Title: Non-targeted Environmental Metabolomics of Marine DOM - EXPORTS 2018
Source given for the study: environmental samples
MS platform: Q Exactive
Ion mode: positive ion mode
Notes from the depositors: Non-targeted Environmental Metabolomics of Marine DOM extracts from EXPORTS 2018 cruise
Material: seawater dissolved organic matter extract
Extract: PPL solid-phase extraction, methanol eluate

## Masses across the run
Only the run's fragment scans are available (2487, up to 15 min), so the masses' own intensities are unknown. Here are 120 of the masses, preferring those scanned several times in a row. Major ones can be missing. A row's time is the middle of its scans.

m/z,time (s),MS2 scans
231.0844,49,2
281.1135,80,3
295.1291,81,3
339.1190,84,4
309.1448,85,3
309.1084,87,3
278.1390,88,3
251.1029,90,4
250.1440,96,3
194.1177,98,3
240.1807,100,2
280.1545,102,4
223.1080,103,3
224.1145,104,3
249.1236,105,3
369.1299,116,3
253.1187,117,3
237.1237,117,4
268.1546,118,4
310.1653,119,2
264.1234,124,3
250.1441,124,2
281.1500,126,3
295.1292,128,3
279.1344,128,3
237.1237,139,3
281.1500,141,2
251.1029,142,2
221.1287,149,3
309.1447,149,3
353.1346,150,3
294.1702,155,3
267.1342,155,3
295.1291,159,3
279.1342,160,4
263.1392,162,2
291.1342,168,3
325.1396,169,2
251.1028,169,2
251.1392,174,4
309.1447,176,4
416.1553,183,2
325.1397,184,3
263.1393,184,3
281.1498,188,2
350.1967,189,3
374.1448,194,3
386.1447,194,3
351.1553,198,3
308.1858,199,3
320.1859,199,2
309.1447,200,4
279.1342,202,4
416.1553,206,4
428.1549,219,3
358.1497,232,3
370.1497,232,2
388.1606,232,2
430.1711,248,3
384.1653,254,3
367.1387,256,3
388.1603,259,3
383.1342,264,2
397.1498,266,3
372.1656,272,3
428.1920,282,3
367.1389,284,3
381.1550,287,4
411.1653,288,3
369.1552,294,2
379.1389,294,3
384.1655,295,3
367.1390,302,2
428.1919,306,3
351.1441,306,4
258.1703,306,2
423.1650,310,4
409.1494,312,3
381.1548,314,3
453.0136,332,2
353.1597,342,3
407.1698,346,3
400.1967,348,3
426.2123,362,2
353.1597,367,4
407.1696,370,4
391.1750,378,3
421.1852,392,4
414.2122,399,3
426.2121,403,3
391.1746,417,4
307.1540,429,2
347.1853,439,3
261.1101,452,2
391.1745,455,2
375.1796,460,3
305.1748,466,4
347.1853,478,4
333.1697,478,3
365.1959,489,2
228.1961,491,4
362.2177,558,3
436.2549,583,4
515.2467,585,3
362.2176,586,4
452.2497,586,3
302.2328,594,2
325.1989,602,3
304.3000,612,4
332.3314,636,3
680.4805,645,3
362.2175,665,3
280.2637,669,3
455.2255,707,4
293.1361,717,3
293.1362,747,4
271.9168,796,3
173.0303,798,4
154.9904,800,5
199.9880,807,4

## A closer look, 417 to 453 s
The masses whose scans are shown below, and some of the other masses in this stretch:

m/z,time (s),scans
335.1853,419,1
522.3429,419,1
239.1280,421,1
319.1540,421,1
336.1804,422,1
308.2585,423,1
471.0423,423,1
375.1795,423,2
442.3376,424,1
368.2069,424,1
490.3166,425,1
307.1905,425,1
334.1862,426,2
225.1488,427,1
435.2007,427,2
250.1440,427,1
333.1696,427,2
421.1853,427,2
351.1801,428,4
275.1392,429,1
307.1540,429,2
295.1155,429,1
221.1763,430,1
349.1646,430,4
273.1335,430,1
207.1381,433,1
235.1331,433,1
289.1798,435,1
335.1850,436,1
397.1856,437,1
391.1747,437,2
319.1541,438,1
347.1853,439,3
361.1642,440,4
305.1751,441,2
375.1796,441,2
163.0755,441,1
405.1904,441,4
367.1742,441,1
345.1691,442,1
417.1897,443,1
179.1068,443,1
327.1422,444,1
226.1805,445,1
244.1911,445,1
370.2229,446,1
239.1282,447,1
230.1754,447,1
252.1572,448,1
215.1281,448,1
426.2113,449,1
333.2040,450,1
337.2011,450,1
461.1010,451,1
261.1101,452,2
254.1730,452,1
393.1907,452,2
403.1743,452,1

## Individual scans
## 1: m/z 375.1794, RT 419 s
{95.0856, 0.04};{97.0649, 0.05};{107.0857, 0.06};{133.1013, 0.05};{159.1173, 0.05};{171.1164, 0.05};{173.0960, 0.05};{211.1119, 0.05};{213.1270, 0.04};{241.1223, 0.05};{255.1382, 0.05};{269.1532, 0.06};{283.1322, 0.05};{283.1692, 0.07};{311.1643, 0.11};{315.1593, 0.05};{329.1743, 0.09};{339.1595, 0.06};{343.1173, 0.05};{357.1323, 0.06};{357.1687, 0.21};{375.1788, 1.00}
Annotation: Ion formula C21H27O6+; adduct and structure open.
Peak assignments: 375.1788 C21H27O6+ precursor; 339.1595 C21H23O4+ (2 H2O lost); 329.1743 C20H25O4+ (CH2O2 lost); 315.1593 C19H23O4+ (C2H4O2 lost); 311.1643 C20H23O3+ (CH2O2 + H2O lost); 283.1692 C19H23O2+ (C2H4O4 lost); 283.1322 C18H19O3+ (C3H8O3 lost); 269.1532 C18H21O2+ (C3H6O4 lost); 255.1382 C17H19O2+ (C4H8O4 lost); 241.1223 C16H17O2+ (C5H10O4 lost); 213.1270 C15H17O+ (C6H10O5 lost); 211.1119 C15H15O+ (C6H12O5 lost); 173.0960 C12H13O+; 171.1164 C13H15+; 159.1173 C12H15+; 133.1013 C10H13+; 107.0857 C8H11+; 97.0649 C6H9O+; 95.0856 C7H11+

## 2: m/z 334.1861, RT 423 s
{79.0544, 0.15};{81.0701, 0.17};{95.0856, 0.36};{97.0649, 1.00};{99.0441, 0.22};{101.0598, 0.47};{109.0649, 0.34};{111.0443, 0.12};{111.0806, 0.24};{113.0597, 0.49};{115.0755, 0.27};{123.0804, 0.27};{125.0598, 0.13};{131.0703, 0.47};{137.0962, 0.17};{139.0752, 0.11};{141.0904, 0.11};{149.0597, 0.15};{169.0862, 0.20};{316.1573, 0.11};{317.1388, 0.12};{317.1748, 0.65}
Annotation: Tentative composition C15H28NO7+.
Peak assignments: 169.0862 C9H13O3+ (C6H15NO4 lost); 149.0597 C9H9O2+; 141.0904 C8H13O2+ (C7H15NO5 lost); 139.0752 C8H11O2+ (C7H17NO5 lost); 137.0962 C9H13O+ (C6H15NO6 lost); 131.0703 C6H11O3+; 125.0598 C7H9O2+; 115.0755 C6H11O2+; 113.0597 C6H9O2+; 111.0806 C7H11O+; 111.0443 C6H7O2+; 109.0649 C7H9O+; 101.0598 C5H9O2+; 99.0441 C5H7O2+; 97.0649 C6H9O+; 95.0856 C7H11+; 81.0701 C6H9+; 79.0544 C6H7+

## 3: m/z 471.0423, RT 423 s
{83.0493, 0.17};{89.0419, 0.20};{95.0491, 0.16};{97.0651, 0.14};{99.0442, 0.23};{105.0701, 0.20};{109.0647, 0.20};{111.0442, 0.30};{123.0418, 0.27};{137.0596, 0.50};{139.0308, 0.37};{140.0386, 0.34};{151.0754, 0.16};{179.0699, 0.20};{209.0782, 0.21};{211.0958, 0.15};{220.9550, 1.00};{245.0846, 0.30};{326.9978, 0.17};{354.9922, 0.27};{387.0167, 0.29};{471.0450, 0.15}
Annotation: Fragments with one fitting formula: 111.0442 C6H7O2+, 109.0647 C7H9O+, 105.0701 C8H9+, 99.0442 C5H7O2+, 97.0651 C6H9O+, 95.0491 C6H7O+, 83.0493 C5H7O+.

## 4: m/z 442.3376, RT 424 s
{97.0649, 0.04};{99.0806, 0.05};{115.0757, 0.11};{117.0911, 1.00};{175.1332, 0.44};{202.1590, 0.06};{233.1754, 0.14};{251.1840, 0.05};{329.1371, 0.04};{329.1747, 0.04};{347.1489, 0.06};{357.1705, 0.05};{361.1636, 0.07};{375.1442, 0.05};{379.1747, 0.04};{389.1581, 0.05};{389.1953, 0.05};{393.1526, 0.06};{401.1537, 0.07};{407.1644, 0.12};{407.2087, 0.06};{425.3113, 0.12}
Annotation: [M+NH4]+ of C21H44O8, probably PPG (7), CC(O)COC(C)COC(C)COC(C)COC(C)COC(C)COC(C)CO.
Peak assignments: 425.3113 C21H45O8+ (NH3 lost); 233.1754 C12H25O4+; 202.1590 C14H20N+; 175.1332 C9H19O3+; 117.0911 C6H13O2+; 115.0757 C6H11O2+; 99.0806 C6H11O+; 97.0649 C6H9O+
Ranked candidates for C21H44O8 [M+NH4]+: PPG (7), CC(O)COC(C)COC(C)COC(C)COC(C)COC(C)COC(C)CO 70%; CC(O)COCC(C)OCC(C)OCC(C)OCC(C)OCC(C)OCC(C)O 4%; something else 26%

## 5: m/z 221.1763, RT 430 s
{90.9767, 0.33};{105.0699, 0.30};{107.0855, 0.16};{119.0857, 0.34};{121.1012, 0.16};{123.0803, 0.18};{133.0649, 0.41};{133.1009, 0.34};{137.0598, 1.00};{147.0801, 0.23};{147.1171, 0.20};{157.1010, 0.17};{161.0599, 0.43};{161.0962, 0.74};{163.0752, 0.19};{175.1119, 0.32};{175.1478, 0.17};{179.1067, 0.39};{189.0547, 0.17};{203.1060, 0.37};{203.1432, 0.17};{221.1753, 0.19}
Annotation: Fragments with one fitting formula: 147.1171 C11H15+.

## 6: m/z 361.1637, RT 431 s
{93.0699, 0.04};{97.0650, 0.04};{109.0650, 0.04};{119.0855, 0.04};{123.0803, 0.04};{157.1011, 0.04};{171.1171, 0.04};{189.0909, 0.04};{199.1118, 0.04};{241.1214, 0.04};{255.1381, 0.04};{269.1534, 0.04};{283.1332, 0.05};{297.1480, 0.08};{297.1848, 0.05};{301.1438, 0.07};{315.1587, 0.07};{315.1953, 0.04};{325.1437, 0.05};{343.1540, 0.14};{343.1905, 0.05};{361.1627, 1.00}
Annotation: Mass differences fit H2O to 343.1540, 2 H2O to 325.1437, CH2O2 to 315.1587, CH2O2 + H2O to 297.1480. Formula candidates: C20H25O6+, score 0.84. If right, neutral C20H24O6, [M+H]+. Under C20H25O6+: fragments: 343.1540 C20H23O5+, 325.1437 C20H21O4+, 315.1587 C19H23O4+, 301.1438 C18H21O4+, 297.1480 C19H21O3+, 283.1332 C18H19O3+, 269.1534 C18H21O2+, 255.1381 C17H19O2+, 199.1118 C14H15O+, 189.0909 C12H13O2+, 171.1171 C13H15+, 157.1011 C12H13+, 119.0855 C9H11+, 109.0650 C7H9O+, 97.0650 C6H9O+, 93.0699 C7H9+.

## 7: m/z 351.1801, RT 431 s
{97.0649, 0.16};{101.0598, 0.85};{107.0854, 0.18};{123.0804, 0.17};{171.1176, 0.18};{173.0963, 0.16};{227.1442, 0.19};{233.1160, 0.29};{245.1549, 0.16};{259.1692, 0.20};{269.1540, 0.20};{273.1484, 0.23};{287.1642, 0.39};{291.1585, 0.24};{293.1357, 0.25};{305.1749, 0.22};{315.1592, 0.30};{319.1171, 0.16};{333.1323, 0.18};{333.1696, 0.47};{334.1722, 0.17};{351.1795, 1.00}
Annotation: Ion C19H27O6+, likely [M+H]+ of C19H26O6; structure open.
Peak assignments: 351.1795 C19H27O6+ precursor; 333.1696 C19H25O5+ (H2O lost); 315.1592 C19H23O4+ (2 H2O lost); 305.1749 C18H25O4+ (CH2O2 lost); 291.1585 C17H23O4+ (C2H4O2 lost); 287.1642 C18H23O3+ (CH2O2 + H2O lost); 273.1484 C17H21O3+ (C2H6O3 lost); 269.1540 C18H21O2+; 259.1692 C17H23O2+ (C2H4O4 lost); 227.1442 C16H19O+ (C3H8O5 lost); 173.0963 C12H13O+ (C7H14O5 lost); 171.1176 C13H15+ (C6H12O6 lost); 107.0854 C8H11+; 101.0598 C5H9O2+; 97.0649 C6H9O+

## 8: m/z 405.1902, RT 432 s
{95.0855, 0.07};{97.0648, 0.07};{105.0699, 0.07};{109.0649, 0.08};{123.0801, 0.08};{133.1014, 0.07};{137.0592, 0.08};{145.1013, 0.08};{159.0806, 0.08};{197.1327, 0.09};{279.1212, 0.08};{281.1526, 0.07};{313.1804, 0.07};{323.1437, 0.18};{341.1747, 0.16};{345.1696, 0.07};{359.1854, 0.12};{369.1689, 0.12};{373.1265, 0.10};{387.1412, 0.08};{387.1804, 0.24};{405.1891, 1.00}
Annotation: Tentative composition C22H29O7+.
Peak assignments: 405.1891 C22H29O7+ precursor; 387.1804 C22H27O6+ (H2O lost); 369.1689 C22H25O5+ (2 H2O lost); 359.1854 C21H27O5+ (CH2O2 lost); 345.1696 C20H25O5+ (C2H4O2 lost); 341.1747 C21H25O4+ (CH2O2 + H2O lost); 313.1804 C20H25O3+ (C2H4O4 lost); 197.1327 C15H17+; 159.0806 C11H11O+; 145.1013 C11H13+; 137.0592 C8H9O2+; 133.1014 C10H13+; 109.0649 C7H9O+; 105.0699 C8H9+; 97.0648 C6H9O+; 95.0855 C7H11+

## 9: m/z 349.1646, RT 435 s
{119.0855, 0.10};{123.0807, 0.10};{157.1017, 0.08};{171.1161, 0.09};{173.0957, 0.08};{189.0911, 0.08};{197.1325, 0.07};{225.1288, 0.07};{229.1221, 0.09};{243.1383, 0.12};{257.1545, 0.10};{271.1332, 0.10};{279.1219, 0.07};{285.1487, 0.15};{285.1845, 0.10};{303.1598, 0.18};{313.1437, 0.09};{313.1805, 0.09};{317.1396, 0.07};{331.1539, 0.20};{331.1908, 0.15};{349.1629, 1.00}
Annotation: Ion formula C19H25O6+; adduct and structure open.
Peak assignments: 349.1629 C19H25O6+ precursor; 331.1539 C19H23O5+ (H2O lost); 317.1396 C18H21O5+ (CH4O lost); 313.1437 C19H21O4+ (2 H2O lost); 303.1598 C18H23O4+ (CH2O2 lost); 285.1487 C18H21O3+ (CH2O2 + H2O lost); 271.1332 C17H19O3+ (C2H6O3 lost); 257.1545 C17H21O2+ (C2H4O4 lost); 243.1383 C16H19O2+ (C3H6O4 lost); 229.1221 C15H17O2+ (C4H8O4 lost); 197.1325 C15H17+ (C4H8O6 lost); 189.0911 C12H13O2+ (C7H12O4 lost); 173.0957 C12H13O+ (C7H12O5 lost); 171.1161 C13H15+ (C6H10O6 lost); 157.1017 C12H13+ (C7H12O6 lost); 119.0855 C9H11+

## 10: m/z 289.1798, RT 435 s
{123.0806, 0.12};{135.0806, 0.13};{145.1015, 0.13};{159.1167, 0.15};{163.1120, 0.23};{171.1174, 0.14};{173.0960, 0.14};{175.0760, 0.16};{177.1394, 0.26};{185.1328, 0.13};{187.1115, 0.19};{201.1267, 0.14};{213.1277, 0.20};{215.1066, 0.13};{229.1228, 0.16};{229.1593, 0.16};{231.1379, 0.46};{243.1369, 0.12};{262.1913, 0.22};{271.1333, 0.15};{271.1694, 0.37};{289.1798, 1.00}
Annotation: Ion formula C18H25O3+; adduct and structure open.
Peak assignments: 289.1798 C18H25O3+ precursor; 271.1694 C18H23O2+ (H2O lost); 231.1379 C15H19O2+ (C3H6O lost); 229.1593 C16H21O+ (C2H4O2 lost); 229.1228 C15H17O2+ (C3H8O lost); 215.1066 C14H15O2+ (C4H10O lost); 213.1277 C15H17O+ (C3H8O2 lost); 201.1267 C14H17O+ (C4H8O2 lost); 187.1115 C13H15O+ (C5H10O2 lost); 185.1328 C14H17+ (C4H8O3 lost); 175.0760 C11H11O2+ (C7H14O lost); 173.0960 C12H13O+ (C6H12O2 lost); 171.1174 C13H15+ (C5H10O3 lost); 163.1120 C11H15O+ (C7H10O2 lost); 159.1167 C12H15+ (C6H10O3 lost); 145.1015 C11H13+ (C7H12O3 lost); 135.0806 C9H11O+ (C9H14O2 lost)

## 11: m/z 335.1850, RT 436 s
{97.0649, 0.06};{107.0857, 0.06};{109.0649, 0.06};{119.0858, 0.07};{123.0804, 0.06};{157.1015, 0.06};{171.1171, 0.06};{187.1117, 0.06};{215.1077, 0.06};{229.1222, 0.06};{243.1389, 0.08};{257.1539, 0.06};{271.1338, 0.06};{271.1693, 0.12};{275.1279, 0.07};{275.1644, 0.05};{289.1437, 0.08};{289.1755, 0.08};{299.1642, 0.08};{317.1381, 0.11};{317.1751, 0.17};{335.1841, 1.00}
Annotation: Ion formula C19H27O5+; adduct and structure open.
Peak assignments: 335.1841 C19H27O5+ precursor; 317.1751 C19H25O4+ (H2O lost); 299.1642 C19H23O3+ (2 H2O lost); 289.1437 C17H21O4+ (C2H6O lost); 275.1644 C17H23O3+ (C2H4O2 lost); 275.1279 C16H19O4+ (C3H8O lost); 271.1693 C18H23O2+ (CH2O2 + H2O lost); 271.1338 C17H19O3+; 257.1539 C17H21O2+ (C2H6O3 lost); 243.1389 C16H19O2+ (C3H8O3 lost); 229.1222 C15H17O2+ (C4H10O3 lost); 215.1077 C14H15O2+ (C5H12O3 lost); 187.1117 C13H15O+ (C6H12O4 lost); 171.1171 C13H15+ (C6H12O5 lost); 157.1015 C12H13+ (C7H14O5 lost); 119.0858 C9H11+; 109.0649 C7H9O+; 107.0857 C8H11+; 97.0649 C6H9O+

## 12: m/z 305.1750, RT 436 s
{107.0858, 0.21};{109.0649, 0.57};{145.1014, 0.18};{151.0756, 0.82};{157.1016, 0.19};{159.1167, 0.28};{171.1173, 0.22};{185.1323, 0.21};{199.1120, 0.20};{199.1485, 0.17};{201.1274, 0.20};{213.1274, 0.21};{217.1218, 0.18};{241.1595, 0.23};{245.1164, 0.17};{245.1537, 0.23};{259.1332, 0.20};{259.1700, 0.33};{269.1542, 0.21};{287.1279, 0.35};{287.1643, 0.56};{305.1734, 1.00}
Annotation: Ion formula C18H25O4+; adduct and structure open.
Peak assignments: 305.1734 C18H25O4+ precursor; 287.1643 C18H23O3+ (H2O lost); 269.1542 C18H21O2+ (2 H2O lost); 259.1700 C17H23O2+ (CH2O2 lost); 259.1332 C16H19O3+ (C2H6O lost); 245.1537 C16H21O2+ (C2H4O2 lost); 241.1595 C17H21O+ (CH2O2 + H2O lost); 217.1218 C14H17O2+ (C4H8O2 lost); 213.1274 C15H17O+ (C3H8O3 lost); 201.1274 C14H17O+ (C4H8O3 lost); 199.1485 C15H19+ (C3H6O4 lost); 199.1120 C14H15O+ (C4H10O3 lost); 185.1323 C14H17+ (C4H8O4 lost); 171.1173 C13H15+ (C5H10O4 lost); 159.1167 C12H15+ (C6H10O4 lost); 157.1016 C12H13+ (C6H12O4 lost); 151.0756 C9H11O2+ (C9H14O2 lost); 145.1014 C11H13+ (C7H12O4 lost); 109.0649 C7H9O+ (C11H16O3 lost); 107.0858 C8H11+ (C10H14O4 lost)

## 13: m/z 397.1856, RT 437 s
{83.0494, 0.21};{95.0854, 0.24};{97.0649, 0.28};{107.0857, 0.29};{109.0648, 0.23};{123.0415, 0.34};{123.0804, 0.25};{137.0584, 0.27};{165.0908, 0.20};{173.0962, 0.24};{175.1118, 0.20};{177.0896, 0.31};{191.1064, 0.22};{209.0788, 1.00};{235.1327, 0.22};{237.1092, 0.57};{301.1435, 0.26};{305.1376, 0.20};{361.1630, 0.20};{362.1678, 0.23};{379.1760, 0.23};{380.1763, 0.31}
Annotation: Tentative composition C20H29O8+.
Peak assignments: 379.1760 C20H27O7+ (H2O lost); 305.1376 C17H21O5+ (C3H8O3 lost); 301.1435 C18H21O4+; 235.1327 C14H19O3+ (C6H10O5 lost); 191.1064 C12H15O2+; 175.1118 C12H15O+; 173.0962 C12H13O+; 165.0908 C10H13O2+; 109.0648 C7H9O+; 107.0857 C8H11+; 97.0649 C6H9O+; 95.0854 C7H11+; 83.0494 C5H7O+

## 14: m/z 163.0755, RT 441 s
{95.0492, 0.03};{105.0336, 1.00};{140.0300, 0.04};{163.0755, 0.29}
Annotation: Ion formula C10H11O2+; adduct and structure open.
Peak assignments: 163.0755 C10H11O2+ precursor; 105.0336 C7H5O+ (C3H6O lost)

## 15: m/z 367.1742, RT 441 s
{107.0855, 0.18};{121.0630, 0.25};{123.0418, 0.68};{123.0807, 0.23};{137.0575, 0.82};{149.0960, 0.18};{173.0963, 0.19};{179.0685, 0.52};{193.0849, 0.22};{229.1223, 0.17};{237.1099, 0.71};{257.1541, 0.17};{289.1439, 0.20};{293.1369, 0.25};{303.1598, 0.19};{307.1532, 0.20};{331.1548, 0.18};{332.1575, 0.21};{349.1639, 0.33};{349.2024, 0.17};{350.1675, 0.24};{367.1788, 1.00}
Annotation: Mass differences fit H2O to 349.1639, C2H4O2 to 307.1532. Fragments with one fitting formula: 149.0960 C10H13O+, 107.0855 C8H11+. Formula candidates: C17H28NaO7+, score 0.17.

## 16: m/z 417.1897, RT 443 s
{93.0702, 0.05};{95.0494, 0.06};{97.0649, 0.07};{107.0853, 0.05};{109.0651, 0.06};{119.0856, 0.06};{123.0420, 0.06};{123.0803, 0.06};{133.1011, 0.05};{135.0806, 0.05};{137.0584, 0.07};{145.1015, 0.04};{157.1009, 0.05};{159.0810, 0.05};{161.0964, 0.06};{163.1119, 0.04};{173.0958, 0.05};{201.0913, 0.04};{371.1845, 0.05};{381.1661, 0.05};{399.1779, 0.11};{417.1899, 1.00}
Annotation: Tentative composition C23H29O7+. A better scan would help confirm this.
Peak assignments: 417.1899 C23H29O7+ precursor; 371.1845 C22H27O5+ (CH2O2 lost); 201.0913 C13H13O2+; 173.0958 C12H13O+; 163.1119 C11H15O+; 161.0964 C11H13O+; 159.0810 C11H11O+; 157.1009 C12H13+; 145.1015 C11H13+; 135.0806 C9H11O+; 133.1011 C10H13+; 119.0856 C9H11+; 109.0651 C7H9O+; 107.0853 C8H11+; 97.0649 C6H9O+; 95.0494 C6H7O+; 93.0702 C7H9+

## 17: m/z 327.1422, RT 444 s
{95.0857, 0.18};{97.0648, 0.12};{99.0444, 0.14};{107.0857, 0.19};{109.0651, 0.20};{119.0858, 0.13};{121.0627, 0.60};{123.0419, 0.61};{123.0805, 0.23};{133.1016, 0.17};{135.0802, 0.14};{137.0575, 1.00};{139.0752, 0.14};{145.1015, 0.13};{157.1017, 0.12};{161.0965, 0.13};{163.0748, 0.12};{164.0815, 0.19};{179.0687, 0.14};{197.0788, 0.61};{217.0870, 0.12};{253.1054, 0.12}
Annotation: Ion C14H24NaO7+, likely [M+Na]+ of C14H24O7; structure open.
Peak assignments: 253.1054 C11H18NaO5+ (C3H6O2 lost); 217.0870 C13H13O3+; 197.0788 C8H14NaO4+ (C6H10O3 lost); 179.0687 C8H12NaO3+ (C6H12O4 lost); 163.0748 C10H11O2+; 161.0965 C11H13O+; 157.1017 C12H13+; 145.1015 C11H13+; 139.0752 C8H11O2+ (C6H13NaO5 lost); 137.0575 C6H10NaO2+ (C8H14O5 lost); 135.0802 C9H11O+; 133.1016 C10H13+; 123.0419 C5H8NaO2+; 121.0627 C6H10NaO+; 119.0858 C9H11+; 109.0651 C7H9O+; 107.0857 C8H11+; 99.0444 C5H7O2+; 97.0648 C6H9O+; 95.0857 C7H11+

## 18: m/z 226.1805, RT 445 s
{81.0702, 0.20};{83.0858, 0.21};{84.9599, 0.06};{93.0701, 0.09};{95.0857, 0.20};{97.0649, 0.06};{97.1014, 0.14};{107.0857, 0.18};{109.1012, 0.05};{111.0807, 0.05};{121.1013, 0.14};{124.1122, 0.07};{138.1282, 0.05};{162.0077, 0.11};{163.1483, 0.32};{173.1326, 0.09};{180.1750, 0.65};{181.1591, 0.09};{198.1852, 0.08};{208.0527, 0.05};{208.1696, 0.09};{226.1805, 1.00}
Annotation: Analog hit: Brassylic acid | O=C(O)CCCCCCCCCCCC(=O)O | [M+H-H2O]+ | delta -0.9840 | +HN -O. Ion formula C13H24NO2+. The link is tentative.
Peak assignments: 226.1805 C13H24NO2+ precursor; 208.1696 C13H22NO+ (H2O lost); 181.1591 C12H21O+ (CH3NO lost); 180.1750 C12H22N+ (CH2O2 lost); 173.1326 C13H17+ (2 H2O + NH3 lost); 163.1483 C12H19+ (CH5NO2 lost); 138.1282 C9H16N+ (C4H8O2 lost); 124.1122 C8H14N+ (C5H10O2 lost); 121.1013 C9H13+ (C4H11NO2 lost); 111.0807 C7H11O+ (C6H13NO lost); 109.1012 C8H13+ (C5H11NO2 lost); 107.0857 C8H11+ (C5H13NO2 lost); 97.1014 C7H13+ (C6H11NO2 lost); 97.0649 C6H9O+ (C7H15NO lost); 95.0857 C7H11+ (C6H13NO2 lost); 93.0701 C7H9+ (C6H15NO2 lost); 83.0858 C6H11+ (C7H13NO2 lost); 81.0702 C6H9+ (C7H15NO2 lost)

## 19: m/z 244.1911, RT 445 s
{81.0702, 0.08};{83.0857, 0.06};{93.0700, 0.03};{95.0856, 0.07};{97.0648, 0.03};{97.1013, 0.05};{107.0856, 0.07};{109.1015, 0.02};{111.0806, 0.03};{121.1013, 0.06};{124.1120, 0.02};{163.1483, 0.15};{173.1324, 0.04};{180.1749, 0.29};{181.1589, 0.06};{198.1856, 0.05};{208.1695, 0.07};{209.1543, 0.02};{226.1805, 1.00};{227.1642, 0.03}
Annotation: Ion C13H26NO3+, likely [M+H]+ of C13H25NO3; structure open. Class: Fatty Acyls.
Peak assignments: 226.1805 C13H24NO2+ (H2O lost); 208.1695 C13H22NO+ (2 H2O lost); 198.1856 C12H24NO+ (CH2O2 lost); 181.1589 C12H21O+ (CH5NO2 lost); 180.1749 C12H22N+ (CH2O2 + H2O lost); 163.1483 C12H19+; 121.1013 C9H13+; 107.0856 C8H11+; 97.1013 C7H13+ (C6H13NO3 lost); 95.0856 C7H11+ (C6H15NO3 lost); 83.0857 C6H11+ (C7H15NO3 lost); 81.0702 C6H9+ (C7H17NO3 lost)
Ranked candidates for C13H25NO3 [M+H]+: 13-amino-13-oxotridecanoic acid, NC(=O)CCCCCCCCCCCC(=O)O (in silico) 21%; something else 79%

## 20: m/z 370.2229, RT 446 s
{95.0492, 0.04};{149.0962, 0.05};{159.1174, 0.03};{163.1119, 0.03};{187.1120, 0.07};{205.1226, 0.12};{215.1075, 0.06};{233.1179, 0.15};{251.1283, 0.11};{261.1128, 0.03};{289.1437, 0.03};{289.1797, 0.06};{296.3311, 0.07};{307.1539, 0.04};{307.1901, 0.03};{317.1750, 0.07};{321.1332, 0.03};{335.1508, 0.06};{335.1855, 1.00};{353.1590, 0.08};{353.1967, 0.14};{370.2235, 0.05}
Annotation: Ion C19H32NO6+, likely [M+NH4]+ of C19H28O6; structure open.
Peak assignments: 370.2235 C19H32NO6+ precursor; 353.1967 C19H29O6+ (NH3 lost); 335.1855 C19H27O5+ (H2O + NH3 lost); 317.1750 C19H25O4+ (2 H2O + NH3 lost); 289.1797 C18H25O3+; 251.1283 C14H19O4+ (C5H13NO2 lost); 205.1226 C13H17O2+ (C6H15NO4 lost); 187.1120 C13H15O+; 149.0962 C10H13O+

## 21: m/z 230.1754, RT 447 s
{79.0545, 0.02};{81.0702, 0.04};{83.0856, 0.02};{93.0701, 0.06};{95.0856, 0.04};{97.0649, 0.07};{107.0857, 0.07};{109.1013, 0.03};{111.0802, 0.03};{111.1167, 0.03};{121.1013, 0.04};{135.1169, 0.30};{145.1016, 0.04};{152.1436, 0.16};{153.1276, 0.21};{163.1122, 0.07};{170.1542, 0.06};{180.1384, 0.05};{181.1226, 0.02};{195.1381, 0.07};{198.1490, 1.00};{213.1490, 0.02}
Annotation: Ion C12H24NO3+, likely [M+H]+ of C12H23NO3; structure open. Class: Fatty Acyls.
Peak assignments: 198.1490 C11H20NO2+ (CH4O lost); 195.1381 C12H19O2+ (H2O + NH3 lost); 180.1384 C11H18NO+; 170.1542 C10H20NO+ (C2H4O2 lost); 163.1122 C11H15O+; 153.1276 C10H17O+ (C2H7NO2 lost); 152.1436 C10H18N+ (C2H6O3 lost); 135.1169 C10H15+; 121.1013 C9H13+; 107.0857 C8H11+; 97.0649 C6H9O+ (C6H15NO2 lost); 95.0856 C7H11+ (C5H13NO3 lost); 93.0701 C7H9+; 81.0702 C6H9+ (C6H15NO3 lost)

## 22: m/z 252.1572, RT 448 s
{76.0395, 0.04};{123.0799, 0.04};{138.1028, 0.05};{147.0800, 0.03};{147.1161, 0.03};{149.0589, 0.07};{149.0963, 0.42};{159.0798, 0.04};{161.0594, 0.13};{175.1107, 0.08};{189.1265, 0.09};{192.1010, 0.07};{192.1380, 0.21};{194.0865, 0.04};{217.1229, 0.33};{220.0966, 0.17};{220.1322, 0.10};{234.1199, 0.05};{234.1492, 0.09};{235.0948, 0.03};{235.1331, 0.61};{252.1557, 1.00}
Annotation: Appears at about the same time as scan 21, and together they fit one molecule, C12H23NO3, as [M+H]+ there and [M+Na]+ here. Going by this scan only: Fragments with one fitting formula: 76.0395 C2H6NO2+.

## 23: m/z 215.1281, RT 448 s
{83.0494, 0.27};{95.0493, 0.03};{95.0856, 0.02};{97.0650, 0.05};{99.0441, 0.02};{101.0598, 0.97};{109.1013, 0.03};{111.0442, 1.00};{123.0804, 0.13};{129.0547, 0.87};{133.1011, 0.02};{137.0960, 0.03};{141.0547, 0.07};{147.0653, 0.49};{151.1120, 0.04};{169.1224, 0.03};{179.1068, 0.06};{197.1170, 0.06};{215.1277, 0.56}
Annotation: Ion formula C11H19O4+; adduct and structure open.
Peak assignments: 215.1277 C11H19O4+ precursor; 197.1170 C11H17O3+ (H2O lost); 179.1068 C11H15O2+ (2 H2O lost); 147.0653 C6H11O4+ (C5H8 lost); 141.0547 C7H9O3+ (C4H10O lost); 129.0547 C6H9O3+ (C5H10O lost); 111.0442 C6H7O2+ (C5H12O2 lost); 101.0598 C5H9O2+ (C6H10O2 lost); 97.0650 C6H9O+ (C5H10O3 lost); 83.0494 C5H7O+ (C6H12O3 lost)

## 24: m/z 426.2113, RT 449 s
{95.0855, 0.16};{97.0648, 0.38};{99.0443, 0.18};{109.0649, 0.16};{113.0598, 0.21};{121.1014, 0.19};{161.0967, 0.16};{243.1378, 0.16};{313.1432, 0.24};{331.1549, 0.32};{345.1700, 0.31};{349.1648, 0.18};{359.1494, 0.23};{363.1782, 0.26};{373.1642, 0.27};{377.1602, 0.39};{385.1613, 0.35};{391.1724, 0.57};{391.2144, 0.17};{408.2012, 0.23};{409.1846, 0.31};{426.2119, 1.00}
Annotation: Tentative composition C21H32NO8+. A better scan would help confirm this.
Peak assignments: 426.2119 C21H32NO8+ precursor; 408.2012 C21H30NO7+ (H2O lost); 377.1602 C20H25O7+; 373.1642 C21H25O6+ (2 H2O + NH3 lost); 359.1494 C20H23O6+; 349.1648 C19H25O6+ (C2H7NO2 lost); 345.1700 C20H25O5+; 331.1549 C19H23O5+; 313.1432 C19H21O4+; 243.1378 C16H19O2+ (C5H13NO6 lost); 161.0967 C11H13O+; 121.1014 C9H13+; 113.0598 C6H9O2+; 109.0649 C7H9O+; 99.0443 C5H7O2+; 97.0648 C6H9O+; 95.0855 C7H11+

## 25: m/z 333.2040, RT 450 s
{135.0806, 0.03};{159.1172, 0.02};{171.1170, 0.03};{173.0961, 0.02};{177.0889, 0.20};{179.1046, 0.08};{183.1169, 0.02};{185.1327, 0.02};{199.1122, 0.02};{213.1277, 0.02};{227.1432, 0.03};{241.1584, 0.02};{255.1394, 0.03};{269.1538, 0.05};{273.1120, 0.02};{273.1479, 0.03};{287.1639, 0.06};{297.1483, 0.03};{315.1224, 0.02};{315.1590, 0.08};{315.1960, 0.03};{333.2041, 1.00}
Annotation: Fragments with one fitting formula: 135.0806 C9H11O+.

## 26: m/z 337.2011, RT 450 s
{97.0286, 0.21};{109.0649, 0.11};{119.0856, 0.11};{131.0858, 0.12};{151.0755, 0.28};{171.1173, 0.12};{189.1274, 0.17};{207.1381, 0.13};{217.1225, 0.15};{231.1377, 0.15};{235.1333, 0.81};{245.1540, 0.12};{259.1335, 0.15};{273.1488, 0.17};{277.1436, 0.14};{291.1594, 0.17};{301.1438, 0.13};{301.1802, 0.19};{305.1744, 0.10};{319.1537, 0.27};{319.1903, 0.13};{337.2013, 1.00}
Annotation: Ion formula C19H29O5+; adduct and structure open.
Peak assignments: 337.2013 C19H29O5+ precursor; 319.1903 C19H27O4+ (H2O lost); 305.1744 C18H25O4+ (CH4O lost); 301.1802 C19H25O3+ (2 H2O lost); 291.1594 C17H23O4+ (C2H6O lost); 277.1436 C16H21O4+ (C3H8O lost); 273.1488 C17H21O3+; 259.1335 C16H19O3+; 245.1540 C16H21O2+ (C3H8O3 lost); 235.1333 C14H19O3+ (C5H10O2 lost); 231.1377 C15H19O2+ (C4H10O3 lost); 217.1225 C14H17O2+ (C5H12O3 lost); 207.1381 C13H19O2+ (C6H10O3 lost); 189.1274 C13H17O+ (C6H12O4 lost); 171.1173 C13H15+ (C6H14O5 lost); 151.0755 C9H11O2+ (C10H18O3 lost); 131.0858 C10H11+; 119.0856 C9H11+; 109.0649 C7H9O+; 97.0286 C5H5O2+

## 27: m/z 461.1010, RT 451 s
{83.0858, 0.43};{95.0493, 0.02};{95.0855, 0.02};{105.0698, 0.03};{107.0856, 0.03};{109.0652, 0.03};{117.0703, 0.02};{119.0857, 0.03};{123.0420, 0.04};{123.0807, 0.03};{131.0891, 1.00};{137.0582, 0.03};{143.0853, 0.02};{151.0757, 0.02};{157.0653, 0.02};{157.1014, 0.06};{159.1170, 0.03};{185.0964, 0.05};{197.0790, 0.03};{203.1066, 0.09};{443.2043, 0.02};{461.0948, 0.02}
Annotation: Fragments with one fitting formula: 157.1014 C12H13+, 83.0858 C6H11+.

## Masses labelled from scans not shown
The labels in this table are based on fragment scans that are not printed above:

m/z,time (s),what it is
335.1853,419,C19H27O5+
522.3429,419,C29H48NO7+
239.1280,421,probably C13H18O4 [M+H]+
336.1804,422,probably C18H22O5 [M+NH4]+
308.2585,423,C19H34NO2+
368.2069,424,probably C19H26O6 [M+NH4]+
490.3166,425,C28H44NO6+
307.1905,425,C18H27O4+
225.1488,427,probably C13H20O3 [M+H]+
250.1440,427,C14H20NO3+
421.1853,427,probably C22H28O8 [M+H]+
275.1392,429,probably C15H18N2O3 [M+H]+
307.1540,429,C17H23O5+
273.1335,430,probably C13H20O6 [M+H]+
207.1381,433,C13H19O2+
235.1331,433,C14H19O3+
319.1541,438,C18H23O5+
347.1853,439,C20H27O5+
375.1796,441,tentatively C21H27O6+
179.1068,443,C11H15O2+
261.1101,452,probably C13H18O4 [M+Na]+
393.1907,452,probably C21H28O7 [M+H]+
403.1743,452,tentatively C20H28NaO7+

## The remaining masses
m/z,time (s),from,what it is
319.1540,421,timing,probably [M+H]+ of the molecule that gives 336.1804 (C18H22O5)
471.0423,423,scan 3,unlabelled
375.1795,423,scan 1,C21H27O6+
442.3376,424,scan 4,"likely PPG (7), C21H44O8 [M+NH4]+, usually a lab contaminant"
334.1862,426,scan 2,tentatively C15H28NO7+
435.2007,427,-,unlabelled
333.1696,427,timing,probably [M+H-H2O]+ of the molecule that gives 368.2069 (C19H26O6)
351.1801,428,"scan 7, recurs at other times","probably C19H26O6 [M+H]+ (perhaps background, or a peak's tail)"
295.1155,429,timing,probably [M+Na]+ of the molecule that gives 273.1335 (C13H20O6)
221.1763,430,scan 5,unlabelled
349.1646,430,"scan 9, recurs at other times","C19H25O6+ (perhaps background, or a peak's tail)"
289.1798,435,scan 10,C18H25O3+
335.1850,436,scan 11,C19H27O5+
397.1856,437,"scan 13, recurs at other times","tentatively C20H29O8+ (perhaps background, or a peak's tail)"
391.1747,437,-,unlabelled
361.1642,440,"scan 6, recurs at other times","unlabelled (perhaps background, or a peak's tail)"
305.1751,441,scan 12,C18H25O4+
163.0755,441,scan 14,C10H11O2+
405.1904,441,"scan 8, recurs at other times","tentatively C22H29O7+ (perhaps background, or a peak's tail)"
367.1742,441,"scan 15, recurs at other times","unlabelled (perhaps background, or a peak's tail)"
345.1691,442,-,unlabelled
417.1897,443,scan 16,tentatively C23H29O7+
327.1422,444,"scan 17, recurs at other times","probably C14H24O7 [M+Na]+ (perhaps background, or a peak's tail)"
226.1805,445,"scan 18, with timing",probably [M+H-H2O]+ of the molecule that gives 244.1911 (C13H25NO3)
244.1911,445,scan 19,probably C13H25NO3 [M+H]+
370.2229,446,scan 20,probably C19H28O6 [M+NH4]+
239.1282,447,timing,probably [M+H]+ of the molecule that gives 261.1101 (C13H18O4)
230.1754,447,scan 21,probably C12H23NO3 [M+H]+
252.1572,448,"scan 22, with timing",probably [M+Na]+ of the molecule that gives 230.1754 (C12H23NO3)
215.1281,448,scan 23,C11H19O4+
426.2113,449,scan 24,tentatively C21H32NO8+
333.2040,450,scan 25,unlabelled
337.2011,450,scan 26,C19H29O5+
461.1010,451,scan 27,unlabelled
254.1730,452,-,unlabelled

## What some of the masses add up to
- At 422 s, 2 masses probably come from one molecule, C18H22O5: 336.1804 [M+NH4]+ and 319.1540 [M+H]+.
- At 424 s, 2 masses probably come from one molecule, C19H26O6: 368.2069 [M+NH4]+ and 333.1696 [M+H-H2O]+.
- At 430 s, 2 masses probably come from one molecule, C13H20O6: 273.1335 [M+H]+ and 295.1155 [M+Na]+.
- At 445 s, 2 masses probably come from one molecule, C13H25NO3: 244.1911 [M+H]+ and 226.1805 [M+H-H2O]+.
- At 447 s, 2 masses probably come from one molecule, C12H23NO3: 230.1754 [M+H]+ and 252.1572 [M+Na]+.
- At 452 s, 2 masses probably come from one molecule, C13H18O4: 261.1101 [M+Na]+ and 239.1282 [M+H]+.